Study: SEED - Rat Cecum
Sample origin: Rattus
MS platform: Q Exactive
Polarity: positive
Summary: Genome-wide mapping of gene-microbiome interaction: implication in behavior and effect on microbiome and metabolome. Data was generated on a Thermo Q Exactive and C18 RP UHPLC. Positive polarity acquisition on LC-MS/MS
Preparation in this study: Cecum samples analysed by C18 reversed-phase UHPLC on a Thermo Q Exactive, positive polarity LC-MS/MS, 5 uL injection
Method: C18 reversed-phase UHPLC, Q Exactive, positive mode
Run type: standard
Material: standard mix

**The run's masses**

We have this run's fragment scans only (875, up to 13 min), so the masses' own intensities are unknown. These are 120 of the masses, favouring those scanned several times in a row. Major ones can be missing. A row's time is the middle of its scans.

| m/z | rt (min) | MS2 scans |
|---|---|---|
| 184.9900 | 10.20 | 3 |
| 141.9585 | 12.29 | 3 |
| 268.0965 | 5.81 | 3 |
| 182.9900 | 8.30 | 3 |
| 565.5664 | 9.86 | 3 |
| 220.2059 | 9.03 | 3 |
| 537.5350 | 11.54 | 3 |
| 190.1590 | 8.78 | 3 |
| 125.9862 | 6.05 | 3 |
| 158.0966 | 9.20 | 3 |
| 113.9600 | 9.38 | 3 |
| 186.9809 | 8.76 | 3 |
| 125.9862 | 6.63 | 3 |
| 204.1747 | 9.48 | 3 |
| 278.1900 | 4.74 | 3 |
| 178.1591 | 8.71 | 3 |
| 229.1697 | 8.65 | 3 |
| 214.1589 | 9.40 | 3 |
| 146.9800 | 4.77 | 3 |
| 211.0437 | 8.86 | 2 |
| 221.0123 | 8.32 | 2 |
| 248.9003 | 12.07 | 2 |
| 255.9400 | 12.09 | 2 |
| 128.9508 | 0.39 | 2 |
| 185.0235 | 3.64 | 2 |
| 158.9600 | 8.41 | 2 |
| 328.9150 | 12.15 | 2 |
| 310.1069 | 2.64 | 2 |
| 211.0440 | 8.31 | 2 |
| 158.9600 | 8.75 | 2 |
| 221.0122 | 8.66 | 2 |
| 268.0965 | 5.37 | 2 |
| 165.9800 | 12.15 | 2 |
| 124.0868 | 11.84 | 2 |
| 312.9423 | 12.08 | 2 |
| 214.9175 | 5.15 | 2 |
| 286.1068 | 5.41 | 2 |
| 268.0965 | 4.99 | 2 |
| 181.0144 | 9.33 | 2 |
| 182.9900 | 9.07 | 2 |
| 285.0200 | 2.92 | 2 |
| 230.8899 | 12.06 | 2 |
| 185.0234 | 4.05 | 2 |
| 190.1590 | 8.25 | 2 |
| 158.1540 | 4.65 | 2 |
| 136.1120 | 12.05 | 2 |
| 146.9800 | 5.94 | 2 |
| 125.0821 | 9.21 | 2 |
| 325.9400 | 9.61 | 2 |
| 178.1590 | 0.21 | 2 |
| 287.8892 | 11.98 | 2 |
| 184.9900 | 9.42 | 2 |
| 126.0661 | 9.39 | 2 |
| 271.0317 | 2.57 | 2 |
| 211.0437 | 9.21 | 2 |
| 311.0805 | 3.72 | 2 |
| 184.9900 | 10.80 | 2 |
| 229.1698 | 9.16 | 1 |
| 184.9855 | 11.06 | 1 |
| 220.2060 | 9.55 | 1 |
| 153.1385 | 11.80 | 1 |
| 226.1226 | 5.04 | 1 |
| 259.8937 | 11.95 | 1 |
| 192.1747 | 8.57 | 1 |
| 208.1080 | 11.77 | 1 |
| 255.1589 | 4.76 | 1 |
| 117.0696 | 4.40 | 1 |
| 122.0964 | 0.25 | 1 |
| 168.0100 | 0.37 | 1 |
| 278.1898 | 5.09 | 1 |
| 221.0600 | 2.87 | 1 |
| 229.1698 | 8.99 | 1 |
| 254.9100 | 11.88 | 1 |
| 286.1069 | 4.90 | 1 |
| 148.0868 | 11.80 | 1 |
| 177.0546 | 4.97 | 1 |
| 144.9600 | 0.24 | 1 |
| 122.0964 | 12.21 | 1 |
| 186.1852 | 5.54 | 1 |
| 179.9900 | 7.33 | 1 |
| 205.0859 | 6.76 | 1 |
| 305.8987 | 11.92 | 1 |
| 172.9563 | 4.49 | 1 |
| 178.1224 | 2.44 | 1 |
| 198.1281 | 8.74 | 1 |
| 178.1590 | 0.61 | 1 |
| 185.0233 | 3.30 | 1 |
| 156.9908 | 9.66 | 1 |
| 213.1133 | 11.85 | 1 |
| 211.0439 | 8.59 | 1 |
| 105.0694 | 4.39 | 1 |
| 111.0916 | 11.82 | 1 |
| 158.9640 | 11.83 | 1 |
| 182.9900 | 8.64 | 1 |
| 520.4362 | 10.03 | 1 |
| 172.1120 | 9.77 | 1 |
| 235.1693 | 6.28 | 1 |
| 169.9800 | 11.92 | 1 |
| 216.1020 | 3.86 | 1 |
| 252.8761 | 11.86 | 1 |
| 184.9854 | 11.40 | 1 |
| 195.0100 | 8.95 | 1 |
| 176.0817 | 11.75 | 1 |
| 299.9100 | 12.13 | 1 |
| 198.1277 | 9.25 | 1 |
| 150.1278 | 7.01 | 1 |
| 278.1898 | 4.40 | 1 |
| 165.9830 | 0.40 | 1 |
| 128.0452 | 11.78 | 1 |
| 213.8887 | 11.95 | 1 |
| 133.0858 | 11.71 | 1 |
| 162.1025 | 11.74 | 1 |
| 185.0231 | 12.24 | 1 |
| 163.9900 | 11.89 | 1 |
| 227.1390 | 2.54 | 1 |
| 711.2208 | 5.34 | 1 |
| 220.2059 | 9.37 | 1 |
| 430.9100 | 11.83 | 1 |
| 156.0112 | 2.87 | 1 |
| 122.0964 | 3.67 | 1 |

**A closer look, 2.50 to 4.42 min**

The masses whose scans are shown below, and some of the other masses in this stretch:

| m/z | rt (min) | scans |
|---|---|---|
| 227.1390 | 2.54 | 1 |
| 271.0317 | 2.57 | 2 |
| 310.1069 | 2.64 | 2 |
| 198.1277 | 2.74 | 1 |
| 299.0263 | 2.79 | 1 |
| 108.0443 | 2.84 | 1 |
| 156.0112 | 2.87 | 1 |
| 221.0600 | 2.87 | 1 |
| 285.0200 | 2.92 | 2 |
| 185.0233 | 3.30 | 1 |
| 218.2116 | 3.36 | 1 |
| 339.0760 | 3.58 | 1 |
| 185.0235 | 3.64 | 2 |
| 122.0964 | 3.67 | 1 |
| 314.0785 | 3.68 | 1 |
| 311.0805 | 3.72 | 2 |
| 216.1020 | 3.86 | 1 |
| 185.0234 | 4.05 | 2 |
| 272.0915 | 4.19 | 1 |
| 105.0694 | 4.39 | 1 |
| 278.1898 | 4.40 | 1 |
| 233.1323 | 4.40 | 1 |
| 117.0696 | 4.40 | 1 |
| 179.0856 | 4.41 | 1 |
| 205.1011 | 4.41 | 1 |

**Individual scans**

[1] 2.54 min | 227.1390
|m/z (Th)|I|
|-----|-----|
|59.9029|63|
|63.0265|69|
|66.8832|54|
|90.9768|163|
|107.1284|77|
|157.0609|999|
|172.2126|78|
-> Likely formula C11H18N2O3 ([M+H]+, ion C11H19N2O3+). (p = 0.96).
Assigned peaks: m/z 157.0609 C6H9N2O3+
Chance of each structure for C11H18N2O3 [M+H]+: Amobarbital, CCC1(CCC(C)C)C(=O)N=C(O)NC1=O (0.21); not listed (0.79)

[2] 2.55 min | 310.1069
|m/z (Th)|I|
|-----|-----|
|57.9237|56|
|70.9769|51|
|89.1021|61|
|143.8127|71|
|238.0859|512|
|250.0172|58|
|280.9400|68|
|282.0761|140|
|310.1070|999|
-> The ion is C18H16NO4+. (p = 0.91).
Assigned peaks: m/z 310.1070 C18H16NO4+ precursor; m/z 282.0761 C16H12NO4+; m/z 238.0859 C15H12NO2+
Chance of each structure for C18H15NO4 [M+H]+: ethyl 4-(1,3-dioxo-4H-isoquinolin-2-yl)benzoate, CCOC(=O)c1ccc(N2C(=O)Cc3ccccc3C2=O)cc1 (0.20); ethyl 2-(4-hydroxyphenyl)-4-oxoquinoline-1-carboxylate, CCOC(=O)n1c(-c2ccc(O)cc2)cc(=O)c2ccccc21 (0.08); not listed (0.72)

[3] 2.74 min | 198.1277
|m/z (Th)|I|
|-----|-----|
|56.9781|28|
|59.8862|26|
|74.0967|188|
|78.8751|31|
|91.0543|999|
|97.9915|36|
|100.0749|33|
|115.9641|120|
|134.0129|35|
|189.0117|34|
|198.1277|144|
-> The ion is C14H16N+. (p = 1.00). Likely class: Benzene and substituted derivatives.
Assigned peaks: m/z 198.1277 C14H16N+ precursor; m/z 91.0543 C7H7+

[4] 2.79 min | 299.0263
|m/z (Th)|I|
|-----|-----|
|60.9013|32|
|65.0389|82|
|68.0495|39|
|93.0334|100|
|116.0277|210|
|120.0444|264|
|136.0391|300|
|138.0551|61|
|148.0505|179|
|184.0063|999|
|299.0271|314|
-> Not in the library, but it fragments like sulfamethizole (Cc1nnc(NS(=O)(=O)c2ccc(N)cc2)s1) offset by +27.9949 = +CO. Likely C10H10N4O3S2, observed as [M+H]+. The link is tentative.
Assigned peaks: m/z 299.0271 C10H11N4O3S2+ precursor; m/z 184.0063 C7H6NO3S+; m/z 148.0505 C7H6N3O+; m/z 138.0551 C7H8NO2+; m/z 136.0391 C7H6NO2+; m/z 120.0444 C7H6NO+; m/z 116.0277 C3H6N3S+; m/z 93.0334 C6H5O+; m/z 68.0495 C4H6N+; m/z 65.0389 C5H5+

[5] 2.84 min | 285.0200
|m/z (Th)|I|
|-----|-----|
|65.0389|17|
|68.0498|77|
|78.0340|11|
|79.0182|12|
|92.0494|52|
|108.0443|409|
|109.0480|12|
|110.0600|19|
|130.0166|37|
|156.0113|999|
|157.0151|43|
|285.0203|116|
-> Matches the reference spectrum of Sulfachloropyridazine. Formula C10H9ClN4O2S, ion [M+H]+, structure Nc1ccc(S(=O)(=O)Nc2ccc(Cl)nn2)cc1. Could also be Sulfaclozine (Nc1ccc(S(=O)(=O)Nc2cncc(Cl)n2)cc1).
Assigned peaks: m/z 285.0203 C10H10ClN4O2S+ precursor; m/z 156.0113 C6H6NO2S+; m/z 130.0166 C4H5ClN3+; m/z 110.0600 C6H8NO+; m/z 108.0443 C6H6NO+; m/z 92.0494 C6H6N+; m/z 79.0182 C5H3O+; m/z 78.0340 C5H4N+; m/z 68.0498 C4H6N+; m/z 65.0389 C5H5+

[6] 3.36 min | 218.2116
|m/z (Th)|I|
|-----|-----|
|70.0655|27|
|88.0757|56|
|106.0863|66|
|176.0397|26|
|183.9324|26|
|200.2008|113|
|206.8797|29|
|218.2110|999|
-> The ion is C12H28NO2+. (p = 1.00).
Assigned peaks: m/z 218.2110 C12H28NO2+ precursor; m/z 200.2008 C12H26NO+

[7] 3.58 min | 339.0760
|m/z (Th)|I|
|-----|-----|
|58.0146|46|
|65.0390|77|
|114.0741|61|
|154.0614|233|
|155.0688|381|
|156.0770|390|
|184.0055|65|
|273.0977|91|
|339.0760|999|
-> Likely formula C13H14N4O5S ([M+H]+, ion C13H15N4O5S+). (p = 0.99). Likely class: Benzene and substituted derivatives.
Assigned peaks: m/z 339.0760 C13H15N4O5S+ precursor; m/z 273.0977 C13H13N4O3+; m/z 184.0055 C7H6NO3S+; m/z 156.0770 C6H10N3O2+; m/z 155.0688 C6H9N3O2+•; m/z 154.0614 C6H8N3O2+; m/z 65.0390 C5H5+
Chance of each structure for C13H14N4O5S [M+H]+: COc1cc(NS(=O)(=O)c2ccc(NC=O)cc2)nc(OC)n1 (0.48); COc1cc(OC)nc(NS(=O)(=O)c2ccc(NC=O)cc2)n1 (in silico) (0.07); not listed (0.45)

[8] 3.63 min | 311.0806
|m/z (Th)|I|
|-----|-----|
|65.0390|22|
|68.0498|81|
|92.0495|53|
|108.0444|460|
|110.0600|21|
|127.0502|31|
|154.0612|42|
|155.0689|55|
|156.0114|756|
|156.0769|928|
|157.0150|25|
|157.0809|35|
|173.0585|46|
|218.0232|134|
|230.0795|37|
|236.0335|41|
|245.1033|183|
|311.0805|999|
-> Sulfadimethoxine, C12H14N4O4S, [M+H]+, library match (level 2). SMILES O(C)c1cc(NS(=O)(=O)c2ccc(N)cc2)nc(OC)n1 The isomer Sulfadoxine (COc1ncnc(NS(=O)(=O)c2ccc(N)cc2)c1OC) fits about as well.
Assigned peaks: m/z 311.0805 C12H15N4O4S+ precursor; m/z 245.1033 C12H13N4O2+; m/z 218.0232 C6H8N3O4S+; m/z 156.0769 C6H10N3O2+; m/z 156.0114 C6H6NO2S+; m/z 154.0612 C6H8N3O2+; m/z 127.0502 C5H7N2O2+; m/z 110.0600 C6H8NO+; m/z 108.0444 C6H6NO+; m/z 92.0495 C6H6N+; m/z 65.0390 C5H5+

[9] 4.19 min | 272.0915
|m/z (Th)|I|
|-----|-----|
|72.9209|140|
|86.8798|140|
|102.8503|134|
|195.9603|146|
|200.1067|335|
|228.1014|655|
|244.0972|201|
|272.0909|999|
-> The ion is C15H14NO4+. (p = 0.97).
Assigned peaks: m/z 272.0909 C15H14NO4+ precursor; m/z 244.0972 C14H14NO3+; m/z 228.1014 C14H14NO2+; m/z 200.1067 C13H14NO+

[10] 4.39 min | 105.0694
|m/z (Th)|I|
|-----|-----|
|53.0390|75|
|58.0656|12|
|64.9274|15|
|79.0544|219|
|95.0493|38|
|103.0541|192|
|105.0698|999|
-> The ion is C8H9+. (p = 1.00).
Assigned peaks: m/z 105.0698 C8H9+ precursor; m/z 79.0544 C6H7+; m/z 53.0390 C4H5+

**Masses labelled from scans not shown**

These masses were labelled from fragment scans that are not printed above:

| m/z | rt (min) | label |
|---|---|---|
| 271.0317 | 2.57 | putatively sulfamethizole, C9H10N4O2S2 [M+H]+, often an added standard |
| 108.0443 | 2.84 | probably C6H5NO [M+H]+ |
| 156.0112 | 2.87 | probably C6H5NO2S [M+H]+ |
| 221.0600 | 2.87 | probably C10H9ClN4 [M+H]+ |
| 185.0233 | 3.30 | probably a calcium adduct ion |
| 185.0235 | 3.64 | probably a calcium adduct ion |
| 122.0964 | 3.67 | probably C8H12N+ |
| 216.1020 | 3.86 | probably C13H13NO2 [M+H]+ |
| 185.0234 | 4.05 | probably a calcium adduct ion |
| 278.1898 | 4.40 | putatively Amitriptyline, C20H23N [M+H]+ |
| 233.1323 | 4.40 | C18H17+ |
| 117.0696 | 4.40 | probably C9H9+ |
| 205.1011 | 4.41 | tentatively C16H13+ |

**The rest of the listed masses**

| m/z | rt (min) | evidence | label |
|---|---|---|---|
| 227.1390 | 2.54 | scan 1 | probably C11H18N2O3 [M+H]+ |
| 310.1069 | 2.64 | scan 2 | C18H16NO4+ |
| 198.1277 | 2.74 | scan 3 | C14H16N+ |
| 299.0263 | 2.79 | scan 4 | probably C10H10N4O3S2 [M+H]+ |
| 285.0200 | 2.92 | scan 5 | putatively Sulfachloropyridazine or an isomer, C10H9ClN4O2S [M+H]+, often an added standard |
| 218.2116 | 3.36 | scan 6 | C12H28NO2+ |
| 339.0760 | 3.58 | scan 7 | probably C13H14N4O5S [M+H]+ |
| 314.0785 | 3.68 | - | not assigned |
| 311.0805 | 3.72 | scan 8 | putatively Sulfadimethoxine or an isomer, C12H14N4O4S [M+H]+, often an added standard |
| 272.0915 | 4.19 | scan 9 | C15H14NO4+ |
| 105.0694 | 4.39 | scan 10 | C8H9+ |
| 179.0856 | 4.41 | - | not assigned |